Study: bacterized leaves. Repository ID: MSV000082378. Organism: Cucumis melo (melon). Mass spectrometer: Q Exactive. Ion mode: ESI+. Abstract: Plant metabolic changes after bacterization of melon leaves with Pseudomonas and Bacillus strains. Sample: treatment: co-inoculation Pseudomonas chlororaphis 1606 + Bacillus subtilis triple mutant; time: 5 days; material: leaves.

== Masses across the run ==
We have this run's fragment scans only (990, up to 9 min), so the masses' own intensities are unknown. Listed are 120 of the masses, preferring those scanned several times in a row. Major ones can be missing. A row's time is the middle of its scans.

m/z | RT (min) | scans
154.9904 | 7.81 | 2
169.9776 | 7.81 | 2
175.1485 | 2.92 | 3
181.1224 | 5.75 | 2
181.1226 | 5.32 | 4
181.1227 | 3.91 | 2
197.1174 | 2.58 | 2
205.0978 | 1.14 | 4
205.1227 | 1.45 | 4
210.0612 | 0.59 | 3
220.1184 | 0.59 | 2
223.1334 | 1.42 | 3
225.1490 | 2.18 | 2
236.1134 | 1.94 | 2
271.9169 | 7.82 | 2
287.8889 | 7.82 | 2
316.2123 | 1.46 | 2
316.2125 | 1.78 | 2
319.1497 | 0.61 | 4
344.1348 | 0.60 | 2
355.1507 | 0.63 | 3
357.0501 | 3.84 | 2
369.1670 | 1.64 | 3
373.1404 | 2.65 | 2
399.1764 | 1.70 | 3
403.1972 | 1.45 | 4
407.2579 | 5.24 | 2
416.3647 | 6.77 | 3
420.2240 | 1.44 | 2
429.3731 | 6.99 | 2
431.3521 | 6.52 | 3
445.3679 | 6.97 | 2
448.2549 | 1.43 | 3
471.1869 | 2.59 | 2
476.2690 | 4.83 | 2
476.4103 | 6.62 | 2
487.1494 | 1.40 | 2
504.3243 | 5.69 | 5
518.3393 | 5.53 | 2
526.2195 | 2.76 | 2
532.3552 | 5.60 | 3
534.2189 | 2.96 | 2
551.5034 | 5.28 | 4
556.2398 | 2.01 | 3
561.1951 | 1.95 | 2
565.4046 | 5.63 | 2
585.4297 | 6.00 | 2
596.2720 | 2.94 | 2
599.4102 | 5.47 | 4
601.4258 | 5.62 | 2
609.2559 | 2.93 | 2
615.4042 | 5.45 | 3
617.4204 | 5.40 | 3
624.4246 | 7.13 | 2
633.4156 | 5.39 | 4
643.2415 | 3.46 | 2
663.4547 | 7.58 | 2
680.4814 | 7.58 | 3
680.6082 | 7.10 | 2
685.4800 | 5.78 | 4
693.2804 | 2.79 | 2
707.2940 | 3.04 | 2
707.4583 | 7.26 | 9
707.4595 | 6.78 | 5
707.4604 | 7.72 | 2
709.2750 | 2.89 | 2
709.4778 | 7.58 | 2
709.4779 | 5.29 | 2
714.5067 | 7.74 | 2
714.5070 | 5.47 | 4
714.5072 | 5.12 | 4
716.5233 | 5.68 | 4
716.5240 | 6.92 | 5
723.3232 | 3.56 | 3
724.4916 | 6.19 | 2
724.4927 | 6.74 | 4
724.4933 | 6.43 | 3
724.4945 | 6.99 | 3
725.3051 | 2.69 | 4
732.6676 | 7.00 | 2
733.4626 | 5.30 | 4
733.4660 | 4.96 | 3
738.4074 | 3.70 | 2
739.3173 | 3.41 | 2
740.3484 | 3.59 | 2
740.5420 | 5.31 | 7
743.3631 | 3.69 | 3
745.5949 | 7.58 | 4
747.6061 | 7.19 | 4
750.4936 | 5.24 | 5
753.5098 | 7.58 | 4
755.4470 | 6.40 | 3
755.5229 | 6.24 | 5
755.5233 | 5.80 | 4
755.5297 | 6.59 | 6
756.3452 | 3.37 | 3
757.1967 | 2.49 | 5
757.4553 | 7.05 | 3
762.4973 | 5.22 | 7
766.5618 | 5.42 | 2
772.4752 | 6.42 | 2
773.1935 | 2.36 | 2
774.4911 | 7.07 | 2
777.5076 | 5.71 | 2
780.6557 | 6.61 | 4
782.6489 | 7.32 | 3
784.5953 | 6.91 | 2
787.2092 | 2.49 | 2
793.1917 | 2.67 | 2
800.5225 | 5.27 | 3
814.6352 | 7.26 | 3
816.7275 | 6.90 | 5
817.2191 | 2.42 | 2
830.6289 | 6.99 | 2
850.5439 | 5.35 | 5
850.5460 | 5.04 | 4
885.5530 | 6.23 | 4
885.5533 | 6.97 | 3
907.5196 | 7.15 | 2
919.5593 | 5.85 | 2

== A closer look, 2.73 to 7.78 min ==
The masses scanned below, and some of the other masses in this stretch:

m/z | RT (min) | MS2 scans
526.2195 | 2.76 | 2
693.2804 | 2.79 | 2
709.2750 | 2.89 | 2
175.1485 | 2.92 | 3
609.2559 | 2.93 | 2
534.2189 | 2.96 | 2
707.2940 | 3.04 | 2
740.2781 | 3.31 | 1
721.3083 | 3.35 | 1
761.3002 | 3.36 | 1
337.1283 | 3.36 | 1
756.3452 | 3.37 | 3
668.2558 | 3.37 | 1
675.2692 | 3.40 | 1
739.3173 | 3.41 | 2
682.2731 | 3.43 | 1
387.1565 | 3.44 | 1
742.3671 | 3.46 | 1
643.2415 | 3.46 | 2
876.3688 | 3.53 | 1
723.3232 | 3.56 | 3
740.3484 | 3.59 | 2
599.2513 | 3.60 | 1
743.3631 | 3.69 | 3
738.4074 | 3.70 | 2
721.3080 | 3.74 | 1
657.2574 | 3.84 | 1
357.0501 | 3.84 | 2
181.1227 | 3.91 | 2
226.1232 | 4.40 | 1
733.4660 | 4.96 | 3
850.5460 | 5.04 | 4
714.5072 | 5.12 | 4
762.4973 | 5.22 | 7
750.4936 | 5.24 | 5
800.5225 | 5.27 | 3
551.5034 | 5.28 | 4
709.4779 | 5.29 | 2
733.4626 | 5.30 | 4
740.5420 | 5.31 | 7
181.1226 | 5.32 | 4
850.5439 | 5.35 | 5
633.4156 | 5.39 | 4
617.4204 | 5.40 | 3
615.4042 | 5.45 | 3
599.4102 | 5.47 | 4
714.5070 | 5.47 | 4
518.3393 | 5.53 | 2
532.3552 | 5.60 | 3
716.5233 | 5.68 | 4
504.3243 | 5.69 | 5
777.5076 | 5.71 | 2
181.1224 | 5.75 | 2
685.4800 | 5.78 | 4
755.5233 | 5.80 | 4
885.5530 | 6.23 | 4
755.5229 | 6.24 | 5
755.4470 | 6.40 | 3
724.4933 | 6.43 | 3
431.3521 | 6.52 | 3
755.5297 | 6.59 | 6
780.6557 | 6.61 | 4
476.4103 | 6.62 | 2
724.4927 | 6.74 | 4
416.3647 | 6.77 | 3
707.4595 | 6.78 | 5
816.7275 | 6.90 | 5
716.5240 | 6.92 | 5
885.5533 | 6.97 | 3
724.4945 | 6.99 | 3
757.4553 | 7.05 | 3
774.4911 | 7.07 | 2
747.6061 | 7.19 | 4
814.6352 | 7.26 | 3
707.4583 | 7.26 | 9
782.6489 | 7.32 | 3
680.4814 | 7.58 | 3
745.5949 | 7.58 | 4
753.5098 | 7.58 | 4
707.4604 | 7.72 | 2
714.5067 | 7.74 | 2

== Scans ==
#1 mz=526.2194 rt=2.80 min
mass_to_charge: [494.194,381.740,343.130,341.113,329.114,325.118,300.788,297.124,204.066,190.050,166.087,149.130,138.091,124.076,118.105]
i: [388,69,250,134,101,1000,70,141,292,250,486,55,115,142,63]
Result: Ion C27H32N3O8+, likely [M+H]+ of C27H31N3O8; structure open.
Peak formulas, by exact mass: 494.194: C26H28N3O7+ | 343.130: C18H19N2O5+ | 341.113: C18H17N2O5+ | 329.114: C17H17N2O5+ | 325.118: C18H17N2O4+ | 297.124: C17H17N2O3+ | 204.066: C11H10NO3+ | 190.050: C10H8NO3+ | 166.087: C9H12NO2+ | 138.091: C8H12NO+ | 124.076: C7H10NO+

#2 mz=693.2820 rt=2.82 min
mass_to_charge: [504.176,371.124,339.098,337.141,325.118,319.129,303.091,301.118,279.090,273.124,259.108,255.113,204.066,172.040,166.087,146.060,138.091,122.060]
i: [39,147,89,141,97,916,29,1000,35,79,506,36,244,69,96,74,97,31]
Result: Best ion formula, uncertain: C35H41N4O11+.
Peak formulas, by exact mass: 371.124: C19H19N2O6+ | 339.098: C18H15N2O5+ | 337.141: C16H21N2O6+ | 325.118: C18H17N2O4+ | 319.129: C16H19N2O5+ | 301.118: C16H17N2O4+ | 273.124: C15H17N2O3+ | 259.108: C14H15N2O3+ | 204.066: C11H10NO3+ | 172.040: C10H6NO2+ | 166.087: C9H12NO2+ | 146.060: C9H8NO+ | 138.091: C8H12NO+

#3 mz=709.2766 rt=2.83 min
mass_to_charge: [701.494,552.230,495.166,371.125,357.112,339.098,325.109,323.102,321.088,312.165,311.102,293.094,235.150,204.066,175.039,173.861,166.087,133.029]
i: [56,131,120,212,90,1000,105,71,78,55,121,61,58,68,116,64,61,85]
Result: Tentative formulas, best first: C40H41N2O10+ 0.10.

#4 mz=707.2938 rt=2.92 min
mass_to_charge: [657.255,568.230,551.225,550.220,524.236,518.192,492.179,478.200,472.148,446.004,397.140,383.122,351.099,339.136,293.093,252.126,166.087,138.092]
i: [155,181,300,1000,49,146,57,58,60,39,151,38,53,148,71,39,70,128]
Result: Ion C36H43N4O11+, likely [M+H]+ of C36H42N4O11; structure open.
Peak formulas, by exact mass: 657.255: C35H37N4O9+ | 568.230: C29H34N3O9+ | 518.192: C28H28N3O7+ | 492.179: C26H26N3O7+ | 397.140: C21H21N2O6+ | 351.099: C19H15N2O5+ | 293.093: C17H13N2O3+ | 166.087: C9H12NO2+ | 138.092: C8H12NO+

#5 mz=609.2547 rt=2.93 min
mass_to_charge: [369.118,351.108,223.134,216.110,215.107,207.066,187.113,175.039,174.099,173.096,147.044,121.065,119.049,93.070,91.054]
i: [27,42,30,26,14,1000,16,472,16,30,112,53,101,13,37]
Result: Ion C30H41O13+, likely [M+H]+ of C30H40O13; structure open.
Peak formulas, by exact mass: 351.108: C17H19O8+ | 207.066: C11H11O4+ | 175.039: C10H7O3+ | 147.044: C9H7O2+ | 121.065: C8H9O+ | 119.049: C8H7O+

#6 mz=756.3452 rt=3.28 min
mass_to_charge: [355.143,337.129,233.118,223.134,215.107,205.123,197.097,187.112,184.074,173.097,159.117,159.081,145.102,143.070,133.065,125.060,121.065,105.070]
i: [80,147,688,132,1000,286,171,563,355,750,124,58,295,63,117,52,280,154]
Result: Tentative formulas, best first: C36H54NO16+ 0.66. Top candidate: [M+NH4]+ of C36H50O16. Under C36H54NO16+: fragment formulas: 337.129 C17H21O7+, 233.118 C14H17O3+, 223.134 C13H19O3+, 215.107 C14H15O2+, 205.123 C13H17O2+, 197.097 C14H13O+, 187.112 C13H15O+, 173.097 C12H13O+, 159.117 C12H15+, 159.081 C11H11O+, 145.102 C11H13+, 143.070 C7H11O3+, 133.065 C9H9O+, 125.060 C7H9O2+, 121.065 C8H9O+, 105.070 C8H9+.

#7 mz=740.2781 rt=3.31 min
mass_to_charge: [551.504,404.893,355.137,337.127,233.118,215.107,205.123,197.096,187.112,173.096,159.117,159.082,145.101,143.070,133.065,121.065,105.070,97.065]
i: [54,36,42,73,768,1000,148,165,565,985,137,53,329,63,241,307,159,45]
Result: Tentative formulas, best first: C34H46NO17+ 0.81. Top candidate: [M+NH4]+ of C34H42O17. Under C34H46NO17+: assigned product ions: 337.127 C17H21O7+, 233.118 C14H17O3+, 215.107 C14H15O2+, 205.123 C13H17O2+, 197.096 C14H13O+, 187.112 C13H15O+, 173.096 C12H13O+, 159.117 C12H15+, 159.082 C11H11O+, 145.101 C11H13+, 143.070 C7H11O3+, 133.065 C9H9O+, 121.065 C8H9O+, 105.070 C8H9+, 97.065 C6H9O+.

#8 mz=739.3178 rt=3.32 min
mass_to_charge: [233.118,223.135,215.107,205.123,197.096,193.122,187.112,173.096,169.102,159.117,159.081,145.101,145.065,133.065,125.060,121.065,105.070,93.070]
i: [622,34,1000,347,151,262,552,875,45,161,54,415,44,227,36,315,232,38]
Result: Best ion formula, uncertain: C36H51O16+. Another ion of the same compound would help confirm this.
Peak formulas, by exact mass: 233.118: C14H17O3+ | 215.107: C14H15O2+ | 205.123: C13H17O2+ | 197.096: C14H13O+ | 193.122: C12H17O2+ | 187.112: C13H15O+ | 173.096: C12H13O+ | 169.102: C13H13+ | 159.117: C12H15+ | 159.081: C11H11O+ | 145.101: C11H13+ | 145.065: C10H9O+ | 133.065: C9H9O+ | 121.065: C8H9O+ | 105.070: C8H9+

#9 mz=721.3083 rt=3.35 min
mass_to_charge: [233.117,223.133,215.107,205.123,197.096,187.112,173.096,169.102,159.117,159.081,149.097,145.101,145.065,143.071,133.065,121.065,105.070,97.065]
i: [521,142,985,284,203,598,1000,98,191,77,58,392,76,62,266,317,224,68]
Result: Tentative formulas, best first: C36H49O15+ 0.73. Top candidate: [M+H]+ of C36H48O15. Under C36H49O15+: fragment formulas: 233.117 C14H17O3+, 223.133 C13H19O3+, 215.107 C14H15O2+, 205.123 C13H17O2+, 197.096 C14H13O+, 187.112 C13H15O+, 173.096 C12H13O+, 169.102 C13H13+, 159.117 C12H15+, 159.081 C11H11O+, 149.097 C10H13O+, 145.101 C11H13+, 145.065 C10H9O+, 143.071 C7H11O3+, 133.065 C9H9O+, 121.065 C8H9O+, 105.070 C8H9+, 97.065 C6H9O+.

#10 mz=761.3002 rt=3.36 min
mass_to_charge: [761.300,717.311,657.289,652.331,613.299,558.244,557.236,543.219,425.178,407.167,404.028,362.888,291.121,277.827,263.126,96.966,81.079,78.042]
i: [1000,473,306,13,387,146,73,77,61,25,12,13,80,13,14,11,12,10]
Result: Ion C36H50NaO16+, likely [M+Na]+ of C36H50O16; structure open.
Peak formulas, by exact mass: 761.300: C36H50NaO16+ (precursor) | 717.311: C35H50NaO14+ | 543.219: C27H36NaO10+ | 425.178: C19H30NaO9+ | 407.167: C19H28NaO8+ | 291.121: C14H20NaO5+

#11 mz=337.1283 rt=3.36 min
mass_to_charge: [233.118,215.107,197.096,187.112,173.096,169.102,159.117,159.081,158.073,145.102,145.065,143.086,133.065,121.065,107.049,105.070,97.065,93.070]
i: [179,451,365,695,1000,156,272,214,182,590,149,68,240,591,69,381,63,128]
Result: Ion C17H21O7+, likely [M+H]+ of C17H20O7; structure open.
Peak formulas, by exact mass: 233.118: C14H17O3+ | 215.107: C14H15O2+ | 197.096: C14H13O+ | 187.112: C13H15O+ | 173.096: C12H13O+ | 169.102: C13H13+ | 159.117: C12H15+ | 159.081: C11H11O+ | 158.073: C11H10O+• | 145.102: C11H13+ | 145.065: C10H9O+ | 143.086: C11H11+ | 133.065: C9H9O+ | 121.065: C8H9O+ | 107.049: C7H7O+ | 105.070: C8H9+ | 97.065: C6H9O+ | 93.070: C7H9+

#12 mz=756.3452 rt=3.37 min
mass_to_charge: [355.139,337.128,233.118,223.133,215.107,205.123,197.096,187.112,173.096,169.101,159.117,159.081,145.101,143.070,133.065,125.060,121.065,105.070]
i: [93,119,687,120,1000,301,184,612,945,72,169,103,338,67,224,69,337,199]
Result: Appears at about the same time as scan 10, and together they fit one molecule, C36H50O16, as [M+Na]+ there and [M+NH4]+ here. The ion is then C36H54NO16+.
Peak formulas, by exact mass: 355.139: C17H23O8+ | 337.128: C17H21O7+ | 233.118: C14H17O3+ | 223.133: C13H19O3+ | 215.107: C14H15O2+ | 205.123: C13H17O2+ | 197.096: C14H13O+ | 187.112: C13H15O+ | 173.096: C12H13O+ | 169.101: C13H13+ | 159.117: C12H15+ | 159.081: C11H11O+ | 145.101: C11H13+ | 143.070: C7H11O3+ | 133.065: C9H9O+ | 125.060: C7H9O2+ | 121.065: C8H9O+ | 105.070: C8H9+

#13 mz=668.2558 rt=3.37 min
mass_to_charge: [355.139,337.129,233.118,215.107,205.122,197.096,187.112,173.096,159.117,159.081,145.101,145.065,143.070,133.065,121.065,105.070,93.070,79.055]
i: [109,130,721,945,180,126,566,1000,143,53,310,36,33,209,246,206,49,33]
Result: Ion C31H42NO15+, likely [M+NH4]+ of C31H38O15; structure open.
Peak formulas, by exact mass: 355.139: C17H23O8+ | 337.129: C17H21O7+ | 233.118: C14H17O3+ | 215.107: C14H15O2+ | 205.122: C13H17O2+ | 197.096: C14H13O+ | 187.112: C13H15O+ | 173.096: C12H13O+ | 159.117: C12H15+ | 159.081: C11H11O+ | 145.101: C11H13+ | 133.065: C9H9O+ | 121.065: C8H9O+ | 105.070: C8H9+ | 93.070: C7H9+

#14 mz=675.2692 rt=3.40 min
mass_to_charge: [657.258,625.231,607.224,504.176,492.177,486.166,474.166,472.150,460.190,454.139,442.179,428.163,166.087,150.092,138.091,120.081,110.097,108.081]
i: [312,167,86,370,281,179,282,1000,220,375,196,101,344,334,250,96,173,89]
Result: Ion C35H39N4O10+, likely [M+H]+ of C35H38N4O10; structure open. Class: Tetrapyrroles and derivatives.
Peak formulas, by exact mass: 657.258: C35H37N4O9+ | 625.231: C34H33N4O8+ | 504.176: C27H26N3O7+ | 492.177: C26H26N3O7+ | 486.166: C27H24N3O6+ | 474.166: C26H24N3O6+ | 472.150: C26H22N3O6+ | 454.139: C26H20N3O5+ | 166.087: C9H12NO2+ | 150.092: C9H12NO+ | 138.091: C8H12NO+ | 120.081: C8H10N+ | 110.097: C7H12N+ | 108.081: C7H10N+

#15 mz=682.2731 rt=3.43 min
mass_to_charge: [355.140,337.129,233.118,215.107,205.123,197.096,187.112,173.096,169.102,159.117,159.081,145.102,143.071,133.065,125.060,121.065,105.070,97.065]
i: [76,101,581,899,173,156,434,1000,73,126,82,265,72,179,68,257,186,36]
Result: Tentative formulas, best first: C32H44NO15+ 0.53. Top candidate: [M+NH4]+ of C32H40O15. Under C32H44NO15+: assigned ions: 355.140 C17H23O8+, 337.129 C17H21O7+, 233.118 C14H17O3+, 215.107 C14H15O2+, 205.123 C13H17O2+, 197.096 C14H13O+, 187.112 C13H15O+, 173.096 C12H13O+, 169.102 C13H13+, 159.117 C12H15+, 159.081 C11H11O+, 145.102 C11H13+, 143.071 C7H11O3+, 133.065 C9H9O+, 125.060 C7H9O2+, 121.065 C8H9O+, 105.070 C8H9+.

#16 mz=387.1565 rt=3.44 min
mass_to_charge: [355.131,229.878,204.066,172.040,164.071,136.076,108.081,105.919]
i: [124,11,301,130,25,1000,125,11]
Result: Ion C20H23N2O6+, likely [M+H]+ of C20H22N2O6; structure open. Another ion of the same compound would help confirm this.
Peak formulas, by exact mass: 355.131: C19H19N2O5+ | 204.066: C11H10NO3+ | 172.040: C10H6NO2+ | 136.076: C8H10NO+ | 108.081: C7H10N+

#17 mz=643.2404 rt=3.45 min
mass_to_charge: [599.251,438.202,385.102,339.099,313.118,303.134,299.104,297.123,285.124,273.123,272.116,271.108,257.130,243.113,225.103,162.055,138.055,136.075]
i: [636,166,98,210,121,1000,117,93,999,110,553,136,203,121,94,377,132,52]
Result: Precursor loses CO2 to 599.251. Low-mass fragments fit 138.055 C7H8NO2+.

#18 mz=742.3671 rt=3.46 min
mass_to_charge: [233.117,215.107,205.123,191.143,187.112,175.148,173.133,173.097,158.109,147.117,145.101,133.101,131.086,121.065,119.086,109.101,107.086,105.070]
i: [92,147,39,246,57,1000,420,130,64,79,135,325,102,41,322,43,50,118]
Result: Low-mass fragments fit 173.133 C13H17+, 147.117 C11H15+, 145.101 C11H13+, 133.101 C10H13+, 131.086 C10H11+, 119.086 C9H11+, 105.070 C8H9+. Tentative formulas, best first: C36H56NO15+ 0.49.

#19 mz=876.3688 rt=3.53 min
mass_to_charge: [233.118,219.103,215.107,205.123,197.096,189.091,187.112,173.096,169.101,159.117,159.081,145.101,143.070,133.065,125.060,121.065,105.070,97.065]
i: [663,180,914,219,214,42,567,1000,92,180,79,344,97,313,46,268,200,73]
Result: Low-mass fragments fit 169.101 C13H13+, 159.117 C12H15+, 145.101 C11H13+, 121.065 C8H9O+, 105.070 C8H9+, 97.065 C6H9O+.

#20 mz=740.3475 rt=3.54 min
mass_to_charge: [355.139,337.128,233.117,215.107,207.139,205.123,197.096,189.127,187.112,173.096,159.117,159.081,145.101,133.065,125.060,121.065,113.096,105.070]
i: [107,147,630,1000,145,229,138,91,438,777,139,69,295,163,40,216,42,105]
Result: Best ion formula, uncertain: C36H54NO15+.
Peak formulas, by exact mass: 355.139: C17H23O8+ | 337.128: C17H21O7+ | 233.117: C14H17O3+ | 215.107: C14H15O2+ | 207.139: C13H19O2+ | 205.123: C13H17O2+ | 197.096: C14H13O+ | 189.127: C13H17O+ | 187.112: C13H15O+ | 173.096: C12H13O+ | 159.117: C12H15+ | 159.081: C11H11O+ | 145.101: C11H13+ | 133.065: C9H9O+ | 125.060: C7H9O2+ | 121.065: C8H9O+ | 113.096: C7H13O+ | 105.070: C8H9+

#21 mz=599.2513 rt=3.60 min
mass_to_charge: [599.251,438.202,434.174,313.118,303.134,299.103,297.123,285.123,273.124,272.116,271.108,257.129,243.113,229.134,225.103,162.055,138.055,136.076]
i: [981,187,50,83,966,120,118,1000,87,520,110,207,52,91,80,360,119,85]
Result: Ion C33H35N4O7+, likely [M+H]+ of C33H34N4O7; structure open.
Peak formulas, by exact mass: 599.251: C33H35N4O7+ (precursor) | 438.202: C24H28N3O5+ | 434.174: C29H24NO3+ | 313.118: C17H17N2O4+ | 303.134: C16H19N2O4+ | 299.103: C16H15N2O4+ | 297.123: C17H17N2O3+ | 285.123: C16H17N2O3+ | 273.124: C15H17N2O3+ | 272.116: C15H16N2O3+• | 271.108: C15H15N2O3+ | 257.129: C15H17N2O2+ | 243.113: C14H15N2O2+ | 229.134: C14H17N2O+ | 225.103: C14H13N2O+ | 162.055: C9H8NO2+ | 138.055: C7H8NO2+ | 136.076: C8H10NO+
Chance of each structure for C33H34N4O7 [M+H]+: C=CC1=C(C)C(=Cc2[nH]c(C=C3N=C(C=C4NC(=O)C(C)=C4C4CO4)C(C)=C3CCC(=O)O)c(CCC(=O)O)c2C)NC1=O (in silico): 6% | C=CC1=C(C)C(=Cc2[nH]c(C(=O)c3[nH]c(C=C4NC(=O)C(C)=C4CCC(=O)O)c(CCC(=O)O)c3C)c(C)c2C=C)NC1=O: 3% | C=CC1=C(C)C(=Cc2[nH]c(C(=O)c3[nH]c(C=C4NC(=O)C(C)=C4C=C)c(C)c3CCC(=O)O)c(CCC(=O)O)c2C)NC1=O: 3% | something else: 88%

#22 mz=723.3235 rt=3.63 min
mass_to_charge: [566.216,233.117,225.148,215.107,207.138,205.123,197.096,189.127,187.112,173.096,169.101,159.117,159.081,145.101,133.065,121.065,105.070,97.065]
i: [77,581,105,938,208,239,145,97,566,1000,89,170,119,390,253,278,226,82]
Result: Tentative formulas, best first: C36H51O15+ 0.73. Top candidate: [M+H]+ of C36H50O15. Under C36H51O15+: fragment formulas: 233.117 C14H17O3+, 225.148 C13H21O3+, 215.107 C14H15O2+, 207.138 C13H19O2+, 205.123 C13H17O2+, 197.096 C14H13O+, 189.127 C13H17O+, 187.112 C13H15O+, 173.096 C12H13O+, 169.101 C13H13+, 159.117 C12H15+, 159.081 C11H11O+, 145.101 C11H13+, 133.065 C9H9O+, 121.065 C8H9O+, 105.070 C8H9+, 97.065 C6H9O+.

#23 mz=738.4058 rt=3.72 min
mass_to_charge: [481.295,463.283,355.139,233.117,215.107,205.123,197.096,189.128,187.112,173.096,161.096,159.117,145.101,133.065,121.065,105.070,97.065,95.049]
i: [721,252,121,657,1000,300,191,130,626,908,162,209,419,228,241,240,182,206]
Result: [M+NH4]+ of C38H56O13; a weak lead is Cucurbitacin B 2-O-beta-D-glucoside, CC(=O)OC(C)(C)C=CC(=O)C(C)(O)C1C(O)CC2(C)C3CC=C4C(CC(OC5OC(CO)C(O)C(O)C5O)C(=O)C4(C)C)C3(C)C(=O)CC12C or something close to it.
Peak formulas, by exact mass: 481.295: C30H41O5+ | 355.139: C17H23O8+ | 233.117: C14H17O3+ | 215.107: C14H15O2+ | 205.123: C13H17O2+ | 197.096: C14H13O+ | 189.128: C13H17O+ | 187.112: C13H15O+ | 173.096: C12H13O+ | 161.096: C11H13O+ | 159.117: C12H15+ | 145.101: C11H13+ | 133.065: C9H9O+ | 121.065: C8H9O+ | 105.070: C8H9+ | 97.065: C6H9O+ | 95.049: C6H7O+
Chance of each structure for C38H56O13 [M+NH4]+: Cucurbitacin B 2-O-beta-D-glucoside, CC(=O)OC(C)(C)C=CC(=O)C(C)(O)C1C(O)CC2(C)C3CC=C4C(CC(OC5OC(CO)C(O)C(O)C5O)C(=O)C4(C)C)C3(C)C(=O)CC12C: 14% | something else: 86%

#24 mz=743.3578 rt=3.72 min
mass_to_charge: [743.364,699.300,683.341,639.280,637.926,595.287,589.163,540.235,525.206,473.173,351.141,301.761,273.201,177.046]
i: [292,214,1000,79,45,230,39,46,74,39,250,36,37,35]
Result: Comes out with scan 23, and the two masses fit one molecule, C38H56O13, as [M+NH4]+ there and [M+Na]+ here. [M+Na]+ of C38H56O13; probably Cucurbitacin B 2-O-beta-D-glucoside, CC(=O)OC(C)(C)C=CC(=O)C(C)(O)C1C(O)CC2(C)C3CC=C4C(CC(OC5OC(CO)C(O)C(O)C5O)C(=O)C4(C)C)C3(C)C(=O)CC12C or a near isomer. Class: Steroids and steroid derivatives. A better scan would help confirm this.
Peak formulas, by exact mass: 743.364: C38H56NaO13+ (precursor) | 699.300: C35H48NaO13+ | 683.341: C36H52NaO11+ | 595.287: C32H44NaO9+ | 351.141: C16H24NaO7+
Chance of each structure for C38H56O13 [M+Na]+: Cucurbitacin B 2-O-beta-D-glucoside, CC(=O)OC(C)(C)C=CC(=O)C(C)(O)C1C(O)CC2(C)C3CC=C4C(CC(OC5OC(CO)C(O)C(O)C5O)C(=O)C4(C)C)C3(C)C(=O)CC12C: 44% | CC(=O)OC(C)(C)C=CC(=O)C(C)(O)C1C(OC2OC(CO)C(O)C(O)C2O)CC2(C)C3CC=C4C(CC(O)C(=O)C4(C)C)C3(C)C(=O)CC12C: 5% | CC(=O)OC(C)(C)C=CC(=O)C(C)(O)C1C(O)CC2(C)C3CC=C4C(CC5OC6OC(CO)C(O)C(O)C6OC5(O)C4(C)C)C3(C)C(=O)CC12C: 4% | something else: 47%

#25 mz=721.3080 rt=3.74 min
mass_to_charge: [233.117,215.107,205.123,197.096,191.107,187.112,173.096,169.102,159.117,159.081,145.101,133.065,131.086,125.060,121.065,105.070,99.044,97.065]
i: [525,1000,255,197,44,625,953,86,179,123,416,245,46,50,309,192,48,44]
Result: Tentative formulas, best first: C36H49O15+ 0.75. Top candidate: [M+H]+ of C36H48O15. Under C36H49O15+: assigned ions: 233.117 C14H17O3+, 215.107 C14H15O2+, 205.123 C13H17O2+, 197.096 C14H13O+, 191.107 C12H15O2+, 187.112 C13H15O+, 173.096 C12H13O+, 169.102 C13H13+, 159.117 C12H15+, 159.081 C11H11O+, 145.101 C11H13+, 133.065 C9H9O+, 131.086 C10H11+, 125.060 C7H9O2+, 121.065 C8H9O+, 105.070 C8H9+, 99.044 C5H7O2+, 97.065 C6H9O+.

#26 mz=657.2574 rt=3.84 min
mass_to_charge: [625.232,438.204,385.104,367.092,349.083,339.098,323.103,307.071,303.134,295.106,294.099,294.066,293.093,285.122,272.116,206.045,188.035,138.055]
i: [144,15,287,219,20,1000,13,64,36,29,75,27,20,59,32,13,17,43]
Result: Best ion formula, uncertain: C35H37N4O9+.
Peak formulas, by exact mass: 625.232: C34H33N4O8+ | 385.104: C19H17N2O7+ | 367.092: C19H15N2O6+ | 339.098: C18H15N2O5+ | 307.071: C17H11N2O4+ | 285.122: C16H17N2O3+ | 138.055: C7H8NO2+

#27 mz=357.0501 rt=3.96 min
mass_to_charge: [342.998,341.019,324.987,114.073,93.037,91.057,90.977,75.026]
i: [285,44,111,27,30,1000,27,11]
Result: Tentative formulas, best first: C12H13N4O7S+ 0.20.

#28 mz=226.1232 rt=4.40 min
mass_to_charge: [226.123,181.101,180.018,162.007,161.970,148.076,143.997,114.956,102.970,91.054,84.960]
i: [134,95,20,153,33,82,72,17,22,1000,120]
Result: Best ion formula, uncertain: C15H16NO+.
Peak formulas, by exact mass: 226.123: C15H16NO+ (precursor) | 181.101: C14H13+ | 148.076: C9H10NO+ | 91.054: C7H7+

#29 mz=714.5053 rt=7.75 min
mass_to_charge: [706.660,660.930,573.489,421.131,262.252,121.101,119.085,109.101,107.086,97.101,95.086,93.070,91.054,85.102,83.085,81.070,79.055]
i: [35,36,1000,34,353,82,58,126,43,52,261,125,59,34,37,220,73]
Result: [M+H]+ of PE 34:3, C39H72NO8P (rule-based lipid annotation).
Peak formulas, by exact mass: 573.489: C37H65O4+ | 121.101: C9H13+ | 119.085: C9H11+ | 109.101: C8H13+ | 107.086: C8H11+ | 97.101: C7H13+ | 95.086: C7H11+ | 93.070: C7H9+ | 91.054: C7H7+ | 81.070: C6H9+ | 79.055: C6H7+

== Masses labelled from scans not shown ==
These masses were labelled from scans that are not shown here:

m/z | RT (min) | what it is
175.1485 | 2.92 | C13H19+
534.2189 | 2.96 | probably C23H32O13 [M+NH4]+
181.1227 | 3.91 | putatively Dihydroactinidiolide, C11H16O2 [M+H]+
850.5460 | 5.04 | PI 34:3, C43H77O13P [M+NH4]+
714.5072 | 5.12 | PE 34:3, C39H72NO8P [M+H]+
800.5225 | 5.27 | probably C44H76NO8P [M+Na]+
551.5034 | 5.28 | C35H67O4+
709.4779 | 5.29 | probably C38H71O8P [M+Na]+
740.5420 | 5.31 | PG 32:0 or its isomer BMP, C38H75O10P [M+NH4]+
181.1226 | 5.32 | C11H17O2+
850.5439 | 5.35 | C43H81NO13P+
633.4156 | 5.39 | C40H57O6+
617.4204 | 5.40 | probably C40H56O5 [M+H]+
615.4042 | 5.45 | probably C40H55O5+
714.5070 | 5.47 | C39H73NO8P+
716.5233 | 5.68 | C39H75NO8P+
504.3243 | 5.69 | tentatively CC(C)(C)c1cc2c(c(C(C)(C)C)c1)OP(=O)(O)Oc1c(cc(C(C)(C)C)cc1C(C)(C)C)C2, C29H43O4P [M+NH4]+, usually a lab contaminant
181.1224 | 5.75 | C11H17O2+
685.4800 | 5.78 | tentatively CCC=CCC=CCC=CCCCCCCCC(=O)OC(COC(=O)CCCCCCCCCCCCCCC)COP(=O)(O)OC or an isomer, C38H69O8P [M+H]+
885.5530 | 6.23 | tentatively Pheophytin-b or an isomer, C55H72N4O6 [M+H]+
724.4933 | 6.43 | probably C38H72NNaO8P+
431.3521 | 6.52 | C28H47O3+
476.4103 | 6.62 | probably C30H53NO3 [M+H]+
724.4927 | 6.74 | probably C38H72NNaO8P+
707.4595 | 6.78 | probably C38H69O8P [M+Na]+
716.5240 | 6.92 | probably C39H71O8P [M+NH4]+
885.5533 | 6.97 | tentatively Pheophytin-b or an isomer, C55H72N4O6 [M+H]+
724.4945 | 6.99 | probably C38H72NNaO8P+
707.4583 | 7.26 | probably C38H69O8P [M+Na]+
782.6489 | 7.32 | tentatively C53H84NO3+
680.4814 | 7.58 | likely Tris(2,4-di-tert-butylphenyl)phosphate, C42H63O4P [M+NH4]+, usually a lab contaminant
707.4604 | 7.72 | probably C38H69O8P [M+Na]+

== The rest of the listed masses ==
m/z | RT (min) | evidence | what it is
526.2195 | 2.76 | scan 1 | probably C27H31N3O8 [M+H]+
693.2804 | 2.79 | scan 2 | tentatively C35H41N4O11+
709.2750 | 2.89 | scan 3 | unassigned
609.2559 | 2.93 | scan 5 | probably C30H40O13 [M+H]+
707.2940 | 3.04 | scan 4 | probably C36H42N4O11 [M+H]+
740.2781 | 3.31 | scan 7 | unassigned
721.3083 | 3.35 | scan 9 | unassigned
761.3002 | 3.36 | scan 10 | probably C36H50O16 [M+Na]+
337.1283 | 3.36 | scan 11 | probably C17H20O7 [M+H]+
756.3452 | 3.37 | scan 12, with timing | probably [M+NH4]+ of the molecule that gives 761.3002 (C36H50O16)
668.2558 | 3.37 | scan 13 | probably C31H38O15 [M+NH4]+
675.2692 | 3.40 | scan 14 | probably C35H38N4O10 [M+H]+
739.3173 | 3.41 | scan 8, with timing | probably [M+H]+ of the molecule that gives 761.3002 (C36H50O16)
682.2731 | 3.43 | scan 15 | unassigned
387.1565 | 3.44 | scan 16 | probably C20H22N2O6 [M+H]+
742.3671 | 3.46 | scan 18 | unassigned
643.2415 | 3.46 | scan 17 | unassigned
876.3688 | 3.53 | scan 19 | unassigned
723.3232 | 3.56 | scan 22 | unassigned
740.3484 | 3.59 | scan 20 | tentatively C36H54NO15+
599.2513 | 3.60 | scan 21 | probably C33H34N4O7 [M+H]+
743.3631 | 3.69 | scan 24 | likely Cucurbitacin B 2-O-beta-D-glucoside or an isomer, C38H56O13 [M+Na]+
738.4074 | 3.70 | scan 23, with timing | probably [M+NH4]+ of the molecule that gives 743.3631 (likely Cucurbitacin B 2-O-beta-D-glucoside or an isomer)
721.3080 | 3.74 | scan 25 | unassigned
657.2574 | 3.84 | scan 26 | tentatively C35H37N4O9+
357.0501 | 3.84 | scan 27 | unassigned
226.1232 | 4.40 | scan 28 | tentatively C15H16NO+
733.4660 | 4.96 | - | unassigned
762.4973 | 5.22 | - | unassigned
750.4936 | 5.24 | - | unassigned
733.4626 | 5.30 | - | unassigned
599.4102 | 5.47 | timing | probably [M+H-H2O]+ of the molecule that gives 617.4204 (C40H56O5)
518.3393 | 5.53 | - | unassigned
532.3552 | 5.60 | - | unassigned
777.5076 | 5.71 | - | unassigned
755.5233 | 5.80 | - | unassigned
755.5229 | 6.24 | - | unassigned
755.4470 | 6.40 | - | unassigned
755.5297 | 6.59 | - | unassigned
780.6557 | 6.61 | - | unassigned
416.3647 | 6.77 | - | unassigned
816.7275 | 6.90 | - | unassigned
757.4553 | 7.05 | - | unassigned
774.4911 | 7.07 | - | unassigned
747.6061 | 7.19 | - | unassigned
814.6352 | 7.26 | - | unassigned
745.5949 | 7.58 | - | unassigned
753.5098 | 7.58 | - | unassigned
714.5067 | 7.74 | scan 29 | PE 34:3, C39H72NO8P [M+H]+

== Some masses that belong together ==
- At 3.36 min, 3 masses probably come from one molecule, C36H50O16: 761.3002 [M+Na]+, 739.3173 [M+H]+ and 756.3452 [M+NH4]+.
- At 3.69 min, 2 masses probably come from one molecule, likely Cucurbitacin B 2-O-beta-D-glucoside or an isomer (C38H56O13): 743.3631 [M+Na]+ and 738.4074 [M+NH4]+.
- At 5.40 min, 2 masses probably come from one molecule, C40H56O5: 617.4204 [M+H]+ and 599.4102 [M+H-H2O]+.